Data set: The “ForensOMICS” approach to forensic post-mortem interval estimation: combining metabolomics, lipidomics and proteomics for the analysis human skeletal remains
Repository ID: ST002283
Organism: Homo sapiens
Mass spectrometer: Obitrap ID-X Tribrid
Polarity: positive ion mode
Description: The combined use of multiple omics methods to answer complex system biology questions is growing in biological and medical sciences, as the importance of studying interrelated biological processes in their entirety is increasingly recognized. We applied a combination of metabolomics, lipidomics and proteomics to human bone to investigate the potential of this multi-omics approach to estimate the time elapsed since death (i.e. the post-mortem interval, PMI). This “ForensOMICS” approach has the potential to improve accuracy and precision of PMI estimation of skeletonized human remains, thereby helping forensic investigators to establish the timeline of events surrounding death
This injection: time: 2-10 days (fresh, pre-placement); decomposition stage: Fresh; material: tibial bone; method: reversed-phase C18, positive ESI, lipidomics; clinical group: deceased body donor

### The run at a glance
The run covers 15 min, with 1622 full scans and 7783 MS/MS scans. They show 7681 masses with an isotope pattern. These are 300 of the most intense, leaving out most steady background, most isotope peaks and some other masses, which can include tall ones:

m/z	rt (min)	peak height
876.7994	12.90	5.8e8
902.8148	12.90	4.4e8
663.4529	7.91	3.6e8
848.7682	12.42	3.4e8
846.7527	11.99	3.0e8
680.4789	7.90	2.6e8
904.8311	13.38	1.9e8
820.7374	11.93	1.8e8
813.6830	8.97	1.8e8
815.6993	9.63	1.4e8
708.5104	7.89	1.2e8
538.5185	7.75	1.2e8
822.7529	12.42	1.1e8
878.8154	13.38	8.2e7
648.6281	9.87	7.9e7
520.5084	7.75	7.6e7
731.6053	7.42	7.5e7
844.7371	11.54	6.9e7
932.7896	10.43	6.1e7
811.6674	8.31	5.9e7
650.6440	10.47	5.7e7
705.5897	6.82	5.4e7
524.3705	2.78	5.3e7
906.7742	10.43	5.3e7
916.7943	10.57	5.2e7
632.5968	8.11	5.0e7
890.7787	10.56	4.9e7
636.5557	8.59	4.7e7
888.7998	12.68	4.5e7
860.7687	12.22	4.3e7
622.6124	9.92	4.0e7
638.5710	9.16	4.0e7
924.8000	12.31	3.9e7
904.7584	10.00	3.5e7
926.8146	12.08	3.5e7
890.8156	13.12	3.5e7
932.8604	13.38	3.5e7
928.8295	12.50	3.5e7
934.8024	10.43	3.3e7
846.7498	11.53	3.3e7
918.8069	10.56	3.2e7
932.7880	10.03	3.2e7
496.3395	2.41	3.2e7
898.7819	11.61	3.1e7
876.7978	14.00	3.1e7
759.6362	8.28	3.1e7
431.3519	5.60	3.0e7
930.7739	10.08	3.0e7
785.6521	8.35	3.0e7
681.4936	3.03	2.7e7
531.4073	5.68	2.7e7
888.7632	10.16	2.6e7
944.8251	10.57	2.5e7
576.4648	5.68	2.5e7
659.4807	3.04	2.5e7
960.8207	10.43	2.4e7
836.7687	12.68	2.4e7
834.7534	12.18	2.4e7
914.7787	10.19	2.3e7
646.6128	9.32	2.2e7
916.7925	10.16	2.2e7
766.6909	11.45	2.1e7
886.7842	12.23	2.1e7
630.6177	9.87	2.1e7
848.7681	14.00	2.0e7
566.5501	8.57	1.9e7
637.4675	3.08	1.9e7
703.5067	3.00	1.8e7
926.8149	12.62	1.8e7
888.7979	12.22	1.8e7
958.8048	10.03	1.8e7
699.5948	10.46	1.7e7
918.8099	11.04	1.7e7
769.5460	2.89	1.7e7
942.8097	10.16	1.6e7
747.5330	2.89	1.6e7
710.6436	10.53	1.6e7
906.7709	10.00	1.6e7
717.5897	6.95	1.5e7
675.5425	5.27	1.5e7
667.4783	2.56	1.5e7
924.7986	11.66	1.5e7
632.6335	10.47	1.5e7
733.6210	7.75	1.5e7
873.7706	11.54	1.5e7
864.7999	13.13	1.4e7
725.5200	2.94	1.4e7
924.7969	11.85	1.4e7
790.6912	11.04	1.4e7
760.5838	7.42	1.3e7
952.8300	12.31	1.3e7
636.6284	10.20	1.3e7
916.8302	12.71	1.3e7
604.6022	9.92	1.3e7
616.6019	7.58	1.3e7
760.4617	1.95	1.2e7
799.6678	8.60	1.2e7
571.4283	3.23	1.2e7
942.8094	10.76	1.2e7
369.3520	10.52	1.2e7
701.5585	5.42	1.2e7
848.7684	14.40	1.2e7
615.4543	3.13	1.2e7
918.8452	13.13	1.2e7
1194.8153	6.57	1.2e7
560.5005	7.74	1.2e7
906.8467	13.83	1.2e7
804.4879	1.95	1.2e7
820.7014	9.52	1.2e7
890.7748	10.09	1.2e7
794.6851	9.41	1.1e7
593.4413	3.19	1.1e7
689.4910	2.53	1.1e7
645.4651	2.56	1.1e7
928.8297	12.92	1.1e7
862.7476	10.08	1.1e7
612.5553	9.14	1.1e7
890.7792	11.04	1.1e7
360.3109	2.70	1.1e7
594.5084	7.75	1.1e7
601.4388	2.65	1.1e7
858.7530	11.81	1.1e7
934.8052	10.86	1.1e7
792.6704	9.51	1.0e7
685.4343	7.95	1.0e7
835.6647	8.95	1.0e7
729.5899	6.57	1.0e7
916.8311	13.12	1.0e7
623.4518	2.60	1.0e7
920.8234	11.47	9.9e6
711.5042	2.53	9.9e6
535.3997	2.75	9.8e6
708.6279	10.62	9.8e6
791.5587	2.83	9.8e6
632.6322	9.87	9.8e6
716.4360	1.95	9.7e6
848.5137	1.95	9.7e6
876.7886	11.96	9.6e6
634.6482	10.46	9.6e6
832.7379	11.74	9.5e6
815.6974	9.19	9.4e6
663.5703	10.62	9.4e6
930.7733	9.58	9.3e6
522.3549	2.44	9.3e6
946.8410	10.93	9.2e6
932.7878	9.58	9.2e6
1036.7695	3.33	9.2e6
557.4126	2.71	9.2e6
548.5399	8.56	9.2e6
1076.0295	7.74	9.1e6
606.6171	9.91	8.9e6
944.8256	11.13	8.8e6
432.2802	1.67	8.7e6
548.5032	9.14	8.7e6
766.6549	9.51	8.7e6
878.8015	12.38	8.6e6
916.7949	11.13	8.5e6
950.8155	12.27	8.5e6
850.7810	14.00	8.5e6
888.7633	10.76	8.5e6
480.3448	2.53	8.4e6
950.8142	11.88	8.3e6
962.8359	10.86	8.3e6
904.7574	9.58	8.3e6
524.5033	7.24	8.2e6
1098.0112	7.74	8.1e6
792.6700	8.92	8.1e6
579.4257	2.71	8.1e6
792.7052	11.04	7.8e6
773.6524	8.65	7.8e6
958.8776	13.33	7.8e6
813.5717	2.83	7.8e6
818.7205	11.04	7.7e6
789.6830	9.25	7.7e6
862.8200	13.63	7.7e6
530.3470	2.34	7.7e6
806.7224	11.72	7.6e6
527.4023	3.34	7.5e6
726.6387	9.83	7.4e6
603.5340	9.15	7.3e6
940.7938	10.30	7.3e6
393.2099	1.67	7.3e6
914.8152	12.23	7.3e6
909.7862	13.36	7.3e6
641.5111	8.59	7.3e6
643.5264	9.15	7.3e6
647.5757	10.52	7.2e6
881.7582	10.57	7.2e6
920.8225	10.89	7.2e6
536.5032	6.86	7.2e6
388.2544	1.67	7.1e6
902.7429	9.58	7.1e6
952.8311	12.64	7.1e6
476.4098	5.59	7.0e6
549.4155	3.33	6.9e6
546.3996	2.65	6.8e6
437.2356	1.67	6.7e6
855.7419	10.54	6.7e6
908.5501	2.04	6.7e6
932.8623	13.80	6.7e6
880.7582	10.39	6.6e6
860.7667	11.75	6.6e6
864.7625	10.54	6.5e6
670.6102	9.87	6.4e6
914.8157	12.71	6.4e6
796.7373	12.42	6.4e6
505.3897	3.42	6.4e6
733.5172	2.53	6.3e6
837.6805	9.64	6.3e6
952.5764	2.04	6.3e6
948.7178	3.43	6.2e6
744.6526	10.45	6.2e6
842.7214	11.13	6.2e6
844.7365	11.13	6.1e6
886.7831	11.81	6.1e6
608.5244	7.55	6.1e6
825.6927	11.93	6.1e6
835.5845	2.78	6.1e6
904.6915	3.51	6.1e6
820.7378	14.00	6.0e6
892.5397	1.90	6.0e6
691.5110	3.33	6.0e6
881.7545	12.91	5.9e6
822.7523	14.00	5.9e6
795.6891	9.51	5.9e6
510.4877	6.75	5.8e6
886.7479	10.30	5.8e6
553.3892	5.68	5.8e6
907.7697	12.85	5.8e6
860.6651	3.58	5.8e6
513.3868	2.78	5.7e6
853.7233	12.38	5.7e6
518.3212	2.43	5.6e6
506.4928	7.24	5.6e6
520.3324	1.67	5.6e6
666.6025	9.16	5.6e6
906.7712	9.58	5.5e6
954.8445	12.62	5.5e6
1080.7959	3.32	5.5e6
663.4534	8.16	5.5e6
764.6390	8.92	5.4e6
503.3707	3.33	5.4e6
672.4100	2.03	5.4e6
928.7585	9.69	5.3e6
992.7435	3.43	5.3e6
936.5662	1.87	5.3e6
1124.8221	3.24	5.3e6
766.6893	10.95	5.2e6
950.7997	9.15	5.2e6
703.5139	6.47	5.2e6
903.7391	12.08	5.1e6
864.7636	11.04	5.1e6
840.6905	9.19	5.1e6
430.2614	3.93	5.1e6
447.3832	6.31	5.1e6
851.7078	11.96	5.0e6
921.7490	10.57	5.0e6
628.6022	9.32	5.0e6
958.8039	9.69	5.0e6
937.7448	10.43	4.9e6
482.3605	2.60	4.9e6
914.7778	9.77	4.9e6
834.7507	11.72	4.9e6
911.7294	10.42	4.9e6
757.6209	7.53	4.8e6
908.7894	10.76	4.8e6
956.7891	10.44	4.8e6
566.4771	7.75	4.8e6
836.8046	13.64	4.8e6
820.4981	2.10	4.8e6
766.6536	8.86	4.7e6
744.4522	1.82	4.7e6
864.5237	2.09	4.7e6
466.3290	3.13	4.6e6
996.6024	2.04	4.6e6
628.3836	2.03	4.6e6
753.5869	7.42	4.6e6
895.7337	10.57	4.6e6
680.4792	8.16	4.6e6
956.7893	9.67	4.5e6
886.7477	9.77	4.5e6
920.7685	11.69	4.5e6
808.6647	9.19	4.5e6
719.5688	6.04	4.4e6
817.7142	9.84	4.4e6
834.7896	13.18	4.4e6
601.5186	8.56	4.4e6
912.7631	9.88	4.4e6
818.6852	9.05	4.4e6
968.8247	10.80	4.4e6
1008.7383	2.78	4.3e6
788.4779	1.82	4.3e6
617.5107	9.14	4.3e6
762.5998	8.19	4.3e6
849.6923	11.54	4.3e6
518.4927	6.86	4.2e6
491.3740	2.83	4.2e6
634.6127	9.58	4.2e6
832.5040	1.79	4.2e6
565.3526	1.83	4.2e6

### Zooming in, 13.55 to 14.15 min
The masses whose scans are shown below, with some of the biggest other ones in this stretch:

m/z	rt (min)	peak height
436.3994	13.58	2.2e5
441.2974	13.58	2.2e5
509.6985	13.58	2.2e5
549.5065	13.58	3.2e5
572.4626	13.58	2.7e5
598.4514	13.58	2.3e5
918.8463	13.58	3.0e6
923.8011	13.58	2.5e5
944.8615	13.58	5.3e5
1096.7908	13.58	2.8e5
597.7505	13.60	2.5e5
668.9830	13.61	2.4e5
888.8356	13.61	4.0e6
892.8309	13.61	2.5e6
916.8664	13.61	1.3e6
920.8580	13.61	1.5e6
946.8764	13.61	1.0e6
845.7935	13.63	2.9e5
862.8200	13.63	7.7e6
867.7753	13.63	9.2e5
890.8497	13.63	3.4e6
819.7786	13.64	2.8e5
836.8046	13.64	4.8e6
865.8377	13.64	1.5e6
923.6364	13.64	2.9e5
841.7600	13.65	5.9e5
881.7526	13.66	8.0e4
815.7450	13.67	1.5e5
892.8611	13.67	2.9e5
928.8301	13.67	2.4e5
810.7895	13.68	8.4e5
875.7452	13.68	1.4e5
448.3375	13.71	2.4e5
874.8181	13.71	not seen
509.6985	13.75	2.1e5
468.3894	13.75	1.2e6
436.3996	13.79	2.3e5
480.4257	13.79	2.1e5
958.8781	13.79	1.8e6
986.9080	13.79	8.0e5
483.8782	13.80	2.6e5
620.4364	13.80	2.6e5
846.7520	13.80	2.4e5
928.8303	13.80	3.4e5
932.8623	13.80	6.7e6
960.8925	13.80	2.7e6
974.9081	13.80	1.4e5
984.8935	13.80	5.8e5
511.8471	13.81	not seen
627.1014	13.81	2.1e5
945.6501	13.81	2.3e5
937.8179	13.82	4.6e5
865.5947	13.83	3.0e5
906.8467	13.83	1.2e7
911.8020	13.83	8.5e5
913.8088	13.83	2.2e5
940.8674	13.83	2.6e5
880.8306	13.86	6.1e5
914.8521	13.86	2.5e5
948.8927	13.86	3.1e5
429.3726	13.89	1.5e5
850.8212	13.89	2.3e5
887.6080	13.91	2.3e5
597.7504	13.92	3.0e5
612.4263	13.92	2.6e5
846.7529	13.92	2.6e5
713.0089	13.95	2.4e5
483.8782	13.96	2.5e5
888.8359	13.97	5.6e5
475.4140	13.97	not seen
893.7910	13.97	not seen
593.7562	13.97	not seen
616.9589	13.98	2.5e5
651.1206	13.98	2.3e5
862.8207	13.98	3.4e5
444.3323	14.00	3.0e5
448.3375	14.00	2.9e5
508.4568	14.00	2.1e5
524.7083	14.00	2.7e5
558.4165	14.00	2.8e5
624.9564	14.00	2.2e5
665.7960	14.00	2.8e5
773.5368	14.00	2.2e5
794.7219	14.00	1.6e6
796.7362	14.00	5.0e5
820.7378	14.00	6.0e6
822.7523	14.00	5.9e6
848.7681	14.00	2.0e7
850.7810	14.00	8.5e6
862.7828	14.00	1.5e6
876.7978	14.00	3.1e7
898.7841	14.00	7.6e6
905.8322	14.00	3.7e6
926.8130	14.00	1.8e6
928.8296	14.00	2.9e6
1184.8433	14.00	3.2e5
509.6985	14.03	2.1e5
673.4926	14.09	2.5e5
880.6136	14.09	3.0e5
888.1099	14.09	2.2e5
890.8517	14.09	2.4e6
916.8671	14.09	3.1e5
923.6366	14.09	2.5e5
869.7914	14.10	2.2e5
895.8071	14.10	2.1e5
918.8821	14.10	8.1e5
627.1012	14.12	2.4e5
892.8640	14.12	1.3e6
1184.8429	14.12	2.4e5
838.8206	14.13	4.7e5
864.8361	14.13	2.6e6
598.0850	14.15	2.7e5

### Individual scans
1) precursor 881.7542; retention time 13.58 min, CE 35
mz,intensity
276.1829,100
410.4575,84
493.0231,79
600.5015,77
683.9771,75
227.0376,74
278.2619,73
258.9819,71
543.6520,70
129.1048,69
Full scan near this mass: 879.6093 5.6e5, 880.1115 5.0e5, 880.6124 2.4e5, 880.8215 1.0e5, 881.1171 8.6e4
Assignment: The ion is C55H102NaO6+. This scan alone may not settle the call. Some main peaks are unassigned, so the spectrum may be mixed.

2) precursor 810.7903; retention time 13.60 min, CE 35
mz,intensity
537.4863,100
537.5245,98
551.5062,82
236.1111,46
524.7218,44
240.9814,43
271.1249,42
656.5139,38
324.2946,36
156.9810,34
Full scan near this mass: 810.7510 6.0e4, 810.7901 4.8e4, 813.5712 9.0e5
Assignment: Tentative composition C51H104NO5+. Some main peaks are unassigned, so the spectrum may be mixed. The spectrum may be mixed.

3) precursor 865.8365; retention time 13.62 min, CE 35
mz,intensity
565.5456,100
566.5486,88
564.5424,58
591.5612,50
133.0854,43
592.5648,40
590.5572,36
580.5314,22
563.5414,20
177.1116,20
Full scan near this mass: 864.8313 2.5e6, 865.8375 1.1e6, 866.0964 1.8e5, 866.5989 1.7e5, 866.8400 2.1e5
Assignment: Tentative composition C55H110NO5+. The selected precursor is its M+1 isotope peak.

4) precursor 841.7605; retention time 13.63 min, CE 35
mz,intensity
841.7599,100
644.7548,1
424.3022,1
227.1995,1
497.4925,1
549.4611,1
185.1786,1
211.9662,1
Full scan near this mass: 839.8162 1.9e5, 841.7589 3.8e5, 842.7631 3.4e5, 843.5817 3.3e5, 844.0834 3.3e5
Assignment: The ion is C53H102NaO5+. Another ion of the same compound would help confirm this.

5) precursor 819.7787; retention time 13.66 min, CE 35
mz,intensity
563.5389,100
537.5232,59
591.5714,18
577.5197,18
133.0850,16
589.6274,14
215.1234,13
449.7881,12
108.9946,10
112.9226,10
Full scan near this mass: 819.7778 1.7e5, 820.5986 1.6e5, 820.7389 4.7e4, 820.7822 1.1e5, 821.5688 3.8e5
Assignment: Elutes with scan 4, and together they fit one molecule, C53H102O5, as [M+Na]+ there and [M+H]+ here. So this ion is probably C53H103O5+.
Fragment ions: 591.5714: C39H75O3+; 589.6274: C41H81O+; 563.5389: C37H71O3+; 537.5232: C35H69O3+

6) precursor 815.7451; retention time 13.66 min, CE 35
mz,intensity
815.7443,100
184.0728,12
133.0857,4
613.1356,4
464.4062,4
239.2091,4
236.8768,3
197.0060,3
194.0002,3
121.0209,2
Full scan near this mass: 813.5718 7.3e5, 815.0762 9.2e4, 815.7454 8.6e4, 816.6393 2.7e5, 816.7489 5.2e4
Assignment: No confident match or formula.

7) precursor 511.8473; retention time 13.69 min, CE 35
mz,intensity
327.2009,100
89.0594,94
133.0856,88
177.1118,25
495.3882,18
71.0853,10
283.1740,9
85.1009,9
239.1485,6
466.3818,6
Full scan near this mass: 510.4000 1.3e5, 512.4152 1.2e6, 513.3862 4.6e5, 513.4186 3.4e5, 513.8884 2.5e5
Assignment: Fragments with one fitting formula: 89.0594 C4H9O2+, 85.1009 C6H13+, 71.0853 C5H11+. Often a marker: 89.0594 (polyethylene glycol unit); isomers are possible.

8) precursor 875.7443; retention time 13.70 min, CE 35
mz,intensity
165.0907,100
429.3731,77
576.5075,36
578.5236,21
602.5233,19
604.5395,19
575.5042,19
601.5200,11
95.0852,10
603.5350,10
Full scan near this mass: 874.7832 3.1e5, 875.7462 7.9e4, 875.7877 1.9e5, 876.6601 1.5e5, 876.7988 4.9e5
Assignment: Fragments with one fitting formula: 165.0907 C10H13O2+, 95.0852 C7H11+. The spectrum may be mixed.

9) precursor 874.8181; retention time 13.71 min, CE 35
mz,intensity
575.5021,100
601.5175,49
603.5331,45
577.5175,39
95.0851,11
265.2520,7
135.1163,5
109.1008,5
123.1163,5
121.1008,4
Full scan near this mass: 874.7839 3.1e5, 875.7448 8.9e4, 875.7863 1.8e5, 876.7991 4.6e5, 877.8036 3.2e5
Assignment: Tentative composition C56H108NO5+.
Fragment ions: 603.5331: C39H71O4+; 577.5175: C37H69O4+; 575.5021: C37H67O4+; 265.2520: C18H33O+; 135.1163: C10H15+; 123.1163: C9H15+; 109.1008: C8H13+; 95.0851: C7H11+

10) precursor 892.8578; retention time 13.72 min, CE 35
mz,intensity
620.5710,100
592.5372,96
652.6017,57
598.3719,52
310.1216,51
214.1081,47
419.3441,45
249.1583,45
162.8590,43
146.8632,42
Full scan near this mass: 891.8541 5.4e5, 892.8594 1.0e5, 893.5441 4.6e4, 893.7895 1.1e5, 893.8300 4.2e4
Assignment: Tentative composition C57H112NO5+. The selected precursor is its M+2 isotope peak.

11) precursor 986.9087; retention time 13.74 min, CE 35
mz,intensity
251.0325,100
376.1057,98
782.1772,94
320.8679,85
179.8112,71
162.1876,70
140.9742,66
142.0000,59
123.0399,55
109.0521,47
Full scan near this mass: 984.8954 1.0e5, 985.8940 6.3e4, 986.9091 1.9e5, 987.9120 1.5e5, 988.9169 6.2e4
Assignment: Tentative composition C63H120NO6+. Some main peaks are unassigned, so the spectrum may be mixed.

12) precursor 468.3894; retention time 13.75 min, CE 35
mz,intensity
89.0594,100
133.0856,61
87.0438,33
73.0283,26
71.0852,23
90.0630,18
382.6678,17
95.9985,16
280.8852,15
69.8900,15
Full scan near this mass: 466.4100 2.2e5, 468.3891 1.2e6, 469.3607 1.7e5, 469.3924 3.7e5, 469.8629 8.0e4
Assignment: Likely formula C24H50O7 ([M+NH4]+, ion C24H54NO7+). This scan alone may not settle the call. Confidence 0.72.
Fragment ions: 87.0438: C4H7O2+; 73.0283: C3H5O2+; 71.0852: C5H11+
Chance of each structure for C24H50O7 [M+NH4]+: Hexaethylene glycol monododecyl ether, CCCCCCCCCCCCOCCOCCOCCOCCOCCOCCO: 37%; none of these: 63%

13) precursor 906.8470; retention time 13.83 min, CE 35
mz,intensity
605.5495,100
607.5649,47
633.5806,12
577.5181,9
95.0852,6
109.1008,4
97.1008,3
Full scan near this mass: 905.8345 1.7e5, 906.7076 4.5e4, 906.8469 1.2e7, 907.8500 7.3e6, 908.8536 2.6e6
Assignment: Lipid: TG 54:1 (C57H108O6, [M+NH4]+).
Fragment ions: 633.5806: C41H77O4+; 607.5649: C39H75O4+; 605.5495: C39H73O4+; 577.5181: C37H69O4+; 95.0852: C7H11+

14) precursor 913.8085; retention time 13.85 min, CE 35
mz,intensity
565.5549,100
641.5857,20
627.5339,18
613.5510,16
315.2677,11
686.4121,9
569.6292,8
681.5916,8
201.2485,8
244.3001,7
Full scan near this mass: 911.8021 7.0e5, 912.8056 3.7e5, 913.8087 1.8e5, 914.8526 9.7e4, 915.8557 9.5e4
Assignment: Tentative composition C57H108NaO6+.

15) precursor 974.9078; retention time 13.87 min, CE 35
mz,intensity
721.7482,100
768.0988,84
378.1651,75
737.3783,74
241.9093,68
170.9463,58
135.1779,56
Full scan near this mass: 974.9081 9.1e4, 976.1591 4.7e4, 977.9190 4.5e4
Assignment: Tentative composition C62H120NO6+. Some main peaks are unassigned, so the spectrum may be mixed.

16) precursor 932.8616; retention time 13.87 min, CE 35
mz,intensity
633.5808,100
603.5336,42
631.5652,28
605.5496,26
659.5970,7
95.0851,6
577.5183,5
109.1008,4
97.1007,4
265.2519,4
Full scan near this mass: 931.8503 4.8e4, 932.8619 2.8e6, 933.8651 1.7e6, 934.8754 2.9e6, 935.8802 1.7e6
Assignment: Level 3: TG 56:2 | C59H110O6 | [M+NH4]+.
Fragment ions: 659.5970: C43H79O4+; 633.5808: C41H77O4+; 631.5652: C41H75O4+; 605.5496: C39H73O4+; 603.5336: C39H71O4+; 577.5183: C37H69O4+; 109.1008: C8H13+; 95.0851: C7H11+

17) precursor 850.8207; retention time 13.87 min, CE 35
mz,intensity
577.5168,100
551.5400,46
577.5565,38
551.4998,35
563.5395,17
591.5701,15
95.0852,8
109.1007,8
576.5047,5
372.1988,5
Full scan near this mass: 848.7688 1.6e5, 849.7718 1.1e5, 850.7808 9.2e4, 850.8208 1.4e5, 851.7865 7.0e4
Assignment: The ion is C54H108NO5+.

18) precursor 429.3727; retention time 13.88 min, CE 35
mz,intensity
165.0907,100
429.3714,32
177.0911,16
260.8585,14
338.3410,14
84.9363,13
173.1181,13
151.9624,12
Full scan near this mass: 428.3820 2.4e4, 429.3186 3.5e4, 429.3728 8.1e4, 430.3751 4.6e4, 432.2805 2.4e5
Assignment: Tentative composition C29H49O2+. This scan alone may not settle the call. Confidence 0.70.
Fragment ions: 429.3714: C29H49O2+ (precursor); 177.0911: C11H13O2+; 165.0907: C10H13O2+

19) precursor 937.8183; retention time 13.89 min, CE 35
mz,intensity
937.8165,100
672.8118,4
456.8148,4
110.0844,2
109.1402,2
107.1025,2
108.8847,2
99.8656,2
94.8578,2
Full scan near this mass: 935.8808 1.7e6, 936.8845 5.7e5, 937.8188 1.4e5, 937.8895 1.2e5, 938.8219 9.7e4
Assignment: Appears at about the same time as scan 16, and together they fit one molecule, C59H110O6, as [M+NH4]+ there and [M+Na]+ here. Without that clue: Tentative composition C61H109O6+. This scan alone may not settle the call.

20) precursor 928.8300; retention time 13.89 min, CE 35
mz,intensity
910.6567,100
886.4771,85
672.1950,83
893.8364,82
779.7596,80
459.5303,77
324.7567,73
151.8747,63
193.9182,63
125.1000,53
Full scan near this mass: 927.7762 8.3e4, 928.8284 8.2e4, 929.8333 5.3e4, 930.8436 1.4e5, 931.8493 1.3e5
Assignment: The ion is C57H111NNaO6+. Another ion of the same compound would help confirm this. Some main peaks are unassigned, so the spectrum may be mixed.

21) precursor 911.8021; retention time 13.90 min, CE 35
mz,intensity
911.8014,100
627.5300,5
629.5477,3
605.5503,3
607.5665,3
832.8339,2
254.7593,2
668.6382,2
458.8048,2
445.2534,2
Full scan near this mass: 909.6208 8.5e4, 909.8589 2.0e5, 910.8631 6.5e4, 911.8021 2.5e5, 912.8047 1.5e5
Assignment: Appears at about the same time as scan 13, and the two masses fit one molecule, C57H108O6, as [M+NH4]+ there and [M+Na]+ here. Going by this scan only: Tentative composition C59H107O6+. This scan alone may not settle the call.

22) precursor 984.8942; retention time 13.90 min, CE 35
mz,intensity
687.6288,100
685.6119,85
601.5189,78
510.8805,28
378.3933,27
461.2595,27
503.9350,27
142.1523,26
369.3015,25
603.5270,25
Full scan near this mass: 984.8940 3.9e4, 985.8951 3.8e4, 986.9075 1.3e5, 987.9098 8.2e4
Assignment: The ion is C63H118NO6+.

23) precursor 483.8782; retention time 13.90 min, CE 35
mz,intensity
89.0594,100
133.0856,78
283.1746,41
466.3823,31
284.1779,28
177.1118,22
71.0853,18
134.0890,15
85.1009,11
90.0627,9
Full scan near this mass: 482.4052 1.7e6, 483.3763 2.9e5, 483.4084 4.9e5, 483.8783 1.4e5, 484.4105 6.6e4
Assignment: Fragments with one fitting formula: 89.0594 C4H9O2+, 85.1009 C6H13+, 71.0853 C5H11+. Often a marker: 89.0594 (polyethylene glycol unit); isomers are possible. The spectrum may be mixed.

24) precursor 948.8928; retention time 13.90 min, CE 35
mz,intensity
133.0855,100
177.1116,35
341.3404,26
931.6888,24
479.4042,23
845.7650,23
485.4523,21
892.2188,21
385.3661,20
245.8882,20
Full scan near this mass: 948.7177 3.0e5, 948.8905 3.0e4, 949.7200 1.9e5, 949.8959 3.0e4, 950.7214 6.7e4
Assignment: Tentative composition C60H118NO6+. The spectrum may be mixed.
Fragment ions: 385.3661: C24H49O3+; 341.3404: C22H45O2+

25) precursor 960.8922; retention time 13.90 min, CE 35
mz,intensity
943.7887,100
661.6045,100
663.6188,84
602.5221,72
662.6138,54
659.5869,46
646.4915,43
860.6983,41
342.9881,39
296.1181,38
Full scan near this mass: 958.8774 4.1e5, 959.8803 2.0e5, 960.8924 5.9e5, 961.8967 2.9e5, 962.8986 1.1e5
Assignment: The ion is C61H118NO6+.

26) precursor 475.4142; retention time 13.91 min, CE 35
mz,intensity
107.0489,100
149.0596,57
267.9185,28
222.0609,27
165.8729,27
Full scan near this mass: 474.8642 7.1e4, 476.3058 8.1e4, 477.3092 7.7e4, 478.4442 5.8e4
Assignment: Tentative composition C31H55O3+. Confidence 0.77.
Fragment ions: 149.0596: C9H9O2+; 107.0489: C7H7O+
Chance of each structure for C31H54O3 [M+H]+: CCCCCCCCCCCCCCCCCCCCCC(=O)OCCCc1ccc(O)cc1: 5%; octadecyl 3-(3-tert-butyl-4-hydroxyphenyl)propanoate, CCCCCCCCCCCCCCCCCCOC(=O)CCc1ccc(O)c(C(C)(C)C)c1: 3%; CCCCCCCCCCCCCCCCCCCCCCCC(=O)OCc1ccc(O)cc1 (in silico): 3%; none of these: 89%

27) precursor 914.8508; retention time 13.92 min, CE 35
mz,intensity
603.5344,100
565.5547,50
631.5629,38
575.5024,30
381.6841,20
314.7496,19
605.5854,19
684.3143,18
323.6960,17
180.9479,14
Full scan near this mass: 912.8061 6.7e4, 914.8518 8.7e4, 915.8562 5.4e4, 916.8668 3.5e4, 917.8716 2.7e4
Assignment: Tentative composition C59H112NO5+.
Fragment ions: 631.5629: C41H75O4+; 605.5854: C40H77O3+; 603.5344: C39H71O4+; 575.5024: C37H67O4+; 565.5547: C37H73O3+

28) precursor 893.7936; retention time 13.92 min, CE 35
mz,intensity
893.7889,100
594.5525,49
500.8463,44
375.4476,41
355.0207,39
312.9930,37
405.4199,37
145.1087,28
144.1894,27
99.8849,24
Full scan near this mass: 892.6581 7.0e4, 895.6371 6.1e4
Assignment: The ion is C57H106NaO5+. Another ion of the same compound would help confirm this. Some main peaks are unassigned, so the spectrum may be mixed.

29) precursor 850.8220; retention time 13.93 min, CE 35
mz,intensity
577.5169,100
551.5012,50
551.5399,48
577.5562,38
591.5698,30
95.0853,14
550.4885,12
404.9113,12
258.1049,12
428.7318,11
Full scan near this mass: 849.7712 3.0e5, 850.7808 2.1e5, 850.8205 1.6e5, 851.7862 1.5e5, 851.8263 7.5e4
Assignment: The ion is C54H108NO5+. The spectrum may be mixed.

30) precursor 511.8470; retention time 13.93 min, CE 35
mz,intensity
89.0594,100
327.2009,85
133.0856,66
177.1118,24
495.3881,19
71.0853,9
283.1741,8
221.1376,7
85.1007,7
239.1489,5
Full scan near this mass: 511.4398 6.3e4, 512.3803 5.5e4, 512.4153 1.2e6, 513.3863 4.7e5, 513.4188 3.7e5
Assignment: Fragments with one fitting formula: 89.0594 C4H9O2+, 85.1007 C6H13+, 71.0853 C5H11+. Often a marker: 89.0594 (polyethylene glycol unit); isomers are possible.

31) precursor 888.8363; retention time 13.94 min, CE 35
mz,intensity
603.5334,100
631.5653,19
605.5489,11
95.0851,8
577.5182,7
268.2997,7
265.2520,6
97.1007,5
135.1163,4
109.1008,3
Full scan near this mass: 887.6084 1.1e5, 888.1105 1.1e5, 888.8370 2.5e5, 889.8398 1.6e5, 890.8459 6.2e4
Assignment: Tentative composition C57H110NO5+.
Fragment ions: 631.5653: C41H75O4+; 605.5489: C39H73O4+; 603.5334: C39H71O4+; 577.5182: C37H69O4+; 268.2997: C18H38N+; 265.2520: C18H33O+; 135.1163: C10H15+; 97.1007: C7H13+; 95.0851: C7H11+

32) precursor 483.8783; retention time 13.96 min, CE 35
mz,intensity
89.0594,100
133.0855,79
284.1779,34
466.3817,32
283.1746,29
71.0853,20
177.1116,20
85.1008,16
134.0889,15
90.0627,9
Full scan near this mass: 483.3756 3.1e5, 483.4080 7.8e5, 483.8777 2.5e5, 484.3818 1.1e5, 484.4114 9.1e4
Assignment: Fragments with one fitting formula: 89.0594 C4H9O2+, 85.1008 C6H13+, 71.0853 C5H11+. Often a marker: 89.0594 (polyethylene glycol unit); isomers are possible. The spectrum may be mixed.

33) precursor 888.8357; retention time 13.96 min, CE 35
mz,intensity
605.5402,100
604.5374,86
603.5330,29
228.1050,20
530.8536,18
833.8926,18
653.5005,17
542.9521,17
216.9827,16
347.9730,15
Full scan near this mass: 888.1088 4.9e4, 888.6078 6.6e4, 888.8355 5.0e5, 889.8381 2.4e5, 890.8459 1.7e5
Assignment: Tentative composition C57H110NO5+. Some main peaks are unassigned, so the spectrum may be mixed.

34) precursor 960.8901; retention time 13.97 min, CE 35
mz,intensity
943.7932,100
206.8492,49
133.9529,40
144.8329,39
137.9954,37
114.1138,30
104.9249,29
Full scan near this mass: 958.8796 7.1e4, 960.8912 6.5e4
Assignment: The ion is C61H118NO6+. This scan alone may not settle the call. Some main peaks are unassigned, so the spectrum may be mixed.

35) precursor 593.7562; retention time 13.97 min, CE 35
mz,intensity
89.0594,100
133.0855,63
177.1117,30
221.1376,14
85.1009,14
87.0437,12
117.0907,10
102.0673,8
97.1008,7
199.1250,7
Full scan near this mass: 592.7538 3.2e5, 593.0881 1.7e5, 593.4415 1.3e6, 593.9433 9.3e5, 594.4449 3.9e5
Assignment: Fragments with one fitting formula: 117.0907 C6H13O2+, 97.1008 C7H13+, 89.0594 C4H9O2+, 87.0437 C4H7O2+, 85.1009 C6H13+. Often a marker: 89.0594 (polyethylene glycol unit); isomers are possible.

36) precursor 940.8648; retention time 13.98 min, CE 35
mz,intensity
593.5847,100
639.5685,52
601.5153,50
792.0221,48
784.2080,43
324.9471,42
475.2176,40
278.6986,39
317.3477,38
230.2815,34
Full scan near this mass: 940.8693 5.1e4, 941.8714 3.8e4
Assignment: Tentative composition C61H114NO5+. This scan alone may not settle the call. Some main peaks are unassigned, so the spectrum may be mixed.

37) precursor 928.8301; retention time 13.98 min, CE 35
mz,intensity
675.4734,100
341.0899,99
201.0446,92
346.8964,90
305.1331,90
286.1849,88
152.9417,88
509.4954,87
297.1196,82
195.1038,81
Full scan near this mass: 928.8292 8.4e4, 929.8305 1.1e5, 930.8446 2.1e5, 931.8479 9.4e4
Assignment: Tentative composition C57H111NNaO6+. Another ion of the same compound would help confirm this. Some main peaks are unassigned, so the spectrum may be mixed.

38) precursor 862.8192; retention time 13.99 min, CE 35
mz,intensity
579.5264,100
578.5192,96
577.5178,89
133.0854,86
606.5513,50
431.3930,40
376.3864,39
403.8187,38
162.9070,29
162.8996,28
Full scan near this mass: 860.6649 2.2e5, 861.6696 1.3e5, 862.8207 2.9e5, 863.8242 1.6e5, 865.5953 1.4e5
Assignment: Tentative composition C55H108NO5+. This scan alone may not settle the call.

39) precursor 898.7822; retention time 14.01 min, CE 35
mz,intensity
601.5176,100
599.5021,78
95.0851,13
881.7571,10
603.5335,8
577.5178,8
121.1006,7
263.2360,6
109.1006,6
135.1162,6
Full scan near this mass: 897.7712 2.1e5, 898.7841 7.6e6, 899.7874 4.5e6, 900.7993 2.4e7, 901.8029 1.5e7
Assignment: The ion is C55H105NNaO6+. Another ion of the same compound would help confirm this. Confidence 0.98.
Fragment ions: 881.7571: C55H102NaO6+ (NH3 lost); 603.5335: C39H71O4+; 601.5176: C39H69O4+; 577.5178: C37H69O4+; 263.2360: C18H31O+; 135.1162: C10H15+; 121.1006: C9H13+; 109.1006: C8H13+; 95.0851: C7H11+

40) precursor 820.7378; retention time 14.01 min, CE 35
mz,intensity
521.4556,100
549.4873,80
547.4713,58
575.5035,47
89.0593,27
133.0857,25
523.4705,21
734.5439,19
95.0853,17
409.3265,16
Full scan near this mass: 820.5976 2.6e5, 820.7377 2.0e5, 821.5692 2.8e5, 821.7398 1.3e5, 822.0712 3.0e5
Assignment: Likely formula C51H94O6 ([M+NH4]+, ion C51H98NO6+). Confidence 0.92. Class: Glycerolipids.
Fragment ions: 575.5035: C37H67O4+; 549.4873: C35H65O4+; 547.4713: C35H63O4+; 523.4705: C33H63O4+; 521.4556: C33H61O4+; 95.0853: C7H11+

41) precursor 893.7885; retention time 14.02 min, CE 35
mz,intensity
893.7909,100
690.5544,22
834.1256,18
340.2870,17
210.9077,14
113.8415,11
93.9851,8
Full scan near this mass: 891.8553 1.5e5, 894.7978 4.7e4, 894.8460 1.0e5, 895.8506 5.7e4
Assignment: Tentative composition C57H106NaO5+. Another ion of the same compound would help confirm this.

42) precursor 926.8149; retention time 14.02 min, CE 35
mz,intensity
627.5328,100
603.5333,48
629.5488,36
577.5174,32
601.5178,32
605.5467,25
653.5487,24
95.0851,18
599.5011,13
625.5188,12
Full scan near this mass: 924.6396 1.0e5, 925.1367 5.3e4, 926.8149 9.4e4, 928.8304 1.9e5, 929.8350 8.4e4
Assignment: Tentative composition C59H108NO6+.
Fragment ions: 653.5487: C43H73O4+; 629.5488: C41H73O4+; 627.5328: C41H71O4+; 625.5188: C41H69O4+; 605.5467: C39H73O4+; 603.5333: C39H71O4+; 601.5178: C39H69O4+; 599.5011: C39H67O4+; 577.5174: C37H69O4+; 95.0851: C7H11+

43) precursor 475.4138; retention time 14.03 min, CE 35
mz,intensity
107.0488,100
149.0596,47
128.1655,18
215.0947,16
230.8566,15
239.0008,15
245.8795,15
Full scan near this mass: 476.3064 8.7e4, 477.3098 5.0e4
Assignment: Tentative composition C31H55O3+. Confidence 0.74.
Fragment ions: 149.0596: C9H9O2+; 107.0488: C7H7O+

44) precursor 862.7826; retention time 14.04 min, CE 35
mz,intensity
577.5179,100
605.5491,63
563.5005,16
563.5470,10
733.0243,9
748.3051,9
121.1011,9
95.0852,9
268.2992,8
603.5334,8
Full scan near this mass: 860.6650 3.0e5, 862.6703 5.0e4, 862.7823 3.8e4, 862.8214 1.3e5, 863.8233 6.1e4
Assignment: Likely formula C54H100O6 ([M+NH4]+, ion C54H104NO6+). Confidence 1.00. Class: Glycerolipids.
Fragment ions: 605.5491: C39H73O4+; 603.5334: C39H71O4+; 577.5179: C37H69O4+; 563.5005: C36H67O4+; 268.2992: C18H38N+; 121.1011: C9H13+; 95.0852: C7H11+

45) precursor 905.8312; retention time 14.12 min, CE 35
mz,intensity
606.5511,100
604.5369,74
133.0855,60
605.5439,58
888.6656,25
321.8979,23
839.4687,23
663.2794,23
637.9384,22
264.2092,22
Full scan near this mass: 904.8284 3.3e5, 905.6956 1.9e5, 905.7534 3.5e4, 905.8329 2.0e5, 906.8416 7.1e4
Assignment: Tentative composition C57H110NO6+. The selected precursor is its M+1 isotope peak. The spectrum may be mixed.

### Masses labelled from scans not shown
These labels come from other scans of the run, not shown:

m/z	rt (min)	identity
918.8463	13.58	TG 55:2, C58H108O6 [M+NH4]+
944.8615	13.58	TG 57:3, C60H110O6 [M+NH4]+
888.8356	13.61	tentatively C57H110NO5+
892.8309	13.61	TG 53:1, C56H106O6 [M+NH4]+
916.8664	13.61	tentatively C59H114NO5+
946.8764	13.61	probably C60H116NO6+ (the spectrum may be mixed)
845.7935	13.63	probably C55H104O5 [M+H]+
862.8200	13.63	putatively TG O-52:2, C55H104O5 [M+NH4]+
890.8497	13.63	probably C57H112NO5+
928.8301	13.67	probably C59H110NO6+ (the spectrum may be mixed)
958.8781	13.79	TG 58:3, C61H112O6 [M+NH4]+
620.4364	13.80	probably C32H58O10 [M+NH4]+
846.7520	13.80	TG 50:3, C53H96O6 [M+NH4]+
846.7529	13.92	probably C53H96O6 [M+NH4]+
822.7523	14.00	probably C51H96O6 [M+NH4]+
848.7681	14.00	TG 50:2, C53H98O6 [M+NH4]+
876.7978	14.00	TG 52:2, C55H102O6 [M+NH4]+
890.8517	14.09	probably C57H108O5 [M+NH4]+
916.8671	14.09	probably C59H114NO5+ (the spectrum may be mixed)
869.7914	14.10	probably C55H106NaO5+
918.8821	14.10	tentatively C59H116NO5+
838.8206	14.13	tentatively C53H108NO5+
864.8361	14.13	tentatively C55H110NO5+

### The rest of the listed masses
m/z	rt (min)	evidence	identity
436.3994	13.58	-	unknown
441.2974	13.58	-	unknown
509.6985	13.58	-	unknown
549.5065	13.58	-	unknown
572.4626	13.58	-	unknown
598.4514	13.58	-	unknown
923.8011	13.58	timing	probably [M+Na]+ of the molecule that gives 918.8463 (TG 55:2)
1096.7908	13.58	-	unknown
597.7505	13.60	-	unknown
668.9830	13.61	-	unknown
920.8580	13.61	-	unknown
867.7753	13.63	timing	probably [M+Na]+ of the molecule that gives 862.8200 (putatively TG O-52:2)
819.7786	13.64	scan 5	probably C53H102O5 [M+H]+
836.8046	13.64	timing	probably [M+NH4]+ of the molecule that gives 819.7786 (C53H102O5)
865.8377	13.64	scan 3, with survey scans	probably an isotope peak of 864.8317
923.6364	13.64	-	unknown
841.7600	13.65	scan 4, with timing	probably [M+Na]+ of the molecule that gives 819.7786 (C53H102O5)
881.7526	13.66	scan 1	probably C55H102NaO6+ (the spectrum may be mixed)
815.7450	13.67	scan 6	unknown
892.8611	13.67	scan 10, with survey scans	probably an isotope peak of 890.8497
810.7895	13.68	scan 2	tentatively C51H104NO5+ (the spectrum may be mixed)
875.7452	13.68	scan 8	unknown
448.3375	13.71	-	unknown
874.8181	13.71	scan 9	tentatively C56H108NO5+ (not in the survey scan, so doubtful)
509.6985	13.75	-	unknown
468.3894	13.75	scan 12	probably C24H50O7 [M+NH4]+
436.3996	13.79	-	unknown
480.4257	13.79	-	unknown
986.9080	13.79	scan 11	tentatively C63H120NO6+ (the spectrum may be mixed)
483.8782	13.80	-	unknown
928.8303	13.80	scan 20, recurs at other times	probably C57H111NNaO6+ (the spectrum may be mixed) (perhaps background, or a peak's tail)
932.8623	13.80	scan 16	TG 56:2, C59H110O6 [M+NH4]+
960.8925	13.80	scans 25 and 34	probably C61H118NO6+
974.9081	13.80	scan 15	tentatively C62H120NO6+ (the spectrum may be mixed)
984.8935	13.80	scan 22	probably C63H118NO6+
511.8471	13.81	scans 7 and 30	unknown
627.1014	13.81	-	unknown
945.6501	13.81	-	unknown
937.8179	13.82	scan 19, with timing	tentatively C61H109O6+, though it may just be [M+Na]+ of the molecule that gives 932.8623 (TG 56:2)
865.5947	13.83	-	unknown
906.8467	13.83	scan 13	TG 54:1, C57H108O6 [M+NH4]+
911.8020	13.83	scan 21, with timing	tentatively C59H107O6+, though it may just be [M+Na]+ of the molecule that gives 906.8467 (TG 54:1)
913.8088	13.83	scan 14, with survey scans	probably an isotope peak of 911.8020
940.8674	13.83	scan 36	tentatively C61H114NO5+ (the spectrum may be mixed)
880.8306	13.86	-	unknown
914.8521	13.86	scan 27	tentatively C59H112NO5+
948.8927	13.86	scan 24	tentatively C60H118NO6+ (the spectrum may be mixed)
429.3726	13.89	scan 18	tentatively C29H49O2+
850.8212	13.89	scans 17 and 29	probably C54H108NO5+
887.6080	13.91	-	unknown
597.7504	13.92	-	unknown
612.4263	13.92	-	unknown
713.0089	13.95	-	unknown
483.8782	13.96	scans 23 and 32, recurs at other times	unknown (perhaps background, or a peak's tail)
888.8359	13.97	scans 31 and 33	tentatively C57H110NO5+
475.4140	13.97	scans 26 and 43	tentatively C31H55O3+ (not in the survey scan, so doubtful)
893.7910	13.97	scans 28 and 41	probably C57H106NaO5+ (the spectrum may be mixed) (not in the survey scan, so doubtful)
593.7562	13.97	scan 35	unknown
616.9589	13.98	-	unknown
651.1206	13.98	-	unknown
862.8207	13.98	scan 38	tentatively C55H108NO5+
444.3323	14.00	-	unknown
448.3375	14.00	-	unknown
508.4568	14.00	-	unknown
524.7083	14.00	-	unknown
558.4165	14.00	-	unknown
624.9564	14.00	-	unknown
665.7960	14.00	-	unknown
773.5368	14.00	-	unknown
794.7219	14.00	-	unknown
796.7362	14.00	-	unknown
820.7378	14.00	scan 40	probably C51H94O6 [M+NH4]+
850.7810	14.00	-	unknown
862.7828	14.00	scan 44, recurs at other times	probably C54H100O6 [M+NH4]+ (perhaps background, or a peak's tail)
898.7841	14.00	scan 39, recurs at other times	probably C55H105NNaO6+ (perhaps background, or a peak's tail)
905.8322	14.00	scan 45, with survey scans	probably an isotope peak of 902.8141
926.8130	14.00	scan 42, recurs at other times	tentatively C59H108NO6+ (perhaps background, or a peak's tail)
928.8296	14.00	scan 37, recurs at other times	tentatively C57H111NNaO6+ (the spectrum may be mixed) (perhaps background, or a peak's tail)
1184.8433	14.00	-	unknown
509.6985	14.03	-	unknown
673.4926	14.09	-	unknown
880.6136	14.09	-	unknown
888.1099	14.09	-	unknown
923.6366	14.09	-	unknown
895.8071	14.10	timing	probably [M+Na]+ of the molecule that gives 890.8517 (C57H108O5)
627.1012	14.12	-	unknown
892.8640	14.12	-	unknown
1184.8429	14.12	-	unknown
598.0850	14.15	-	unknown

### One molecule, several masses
- At 13.58 min, 2 masses probably come from one molecule, TG 55:2 (C58H108O6): 918.8463 [M+NH4]+ and 923.8011 [M+Na]+.
- At 13.63 min, 2 masses probably come from one molecule, putatively TG O-52:2 (C55H104O5): 862.8200 [M+NH4]+ and 867.7753 [M+Na]+.
- At 13.64 min, 3 masses probably come from one molecule, C53H102O5: 819.7786 [M+H]+, 841.7600 [M+Na]+ and 836.8046 [M+NH4]+.
- At 14.09 min, 2 masses probably come from one molecule, C57H108O5: 890.8517 [M+NH4]+ and 895.8071 [M+Na]+.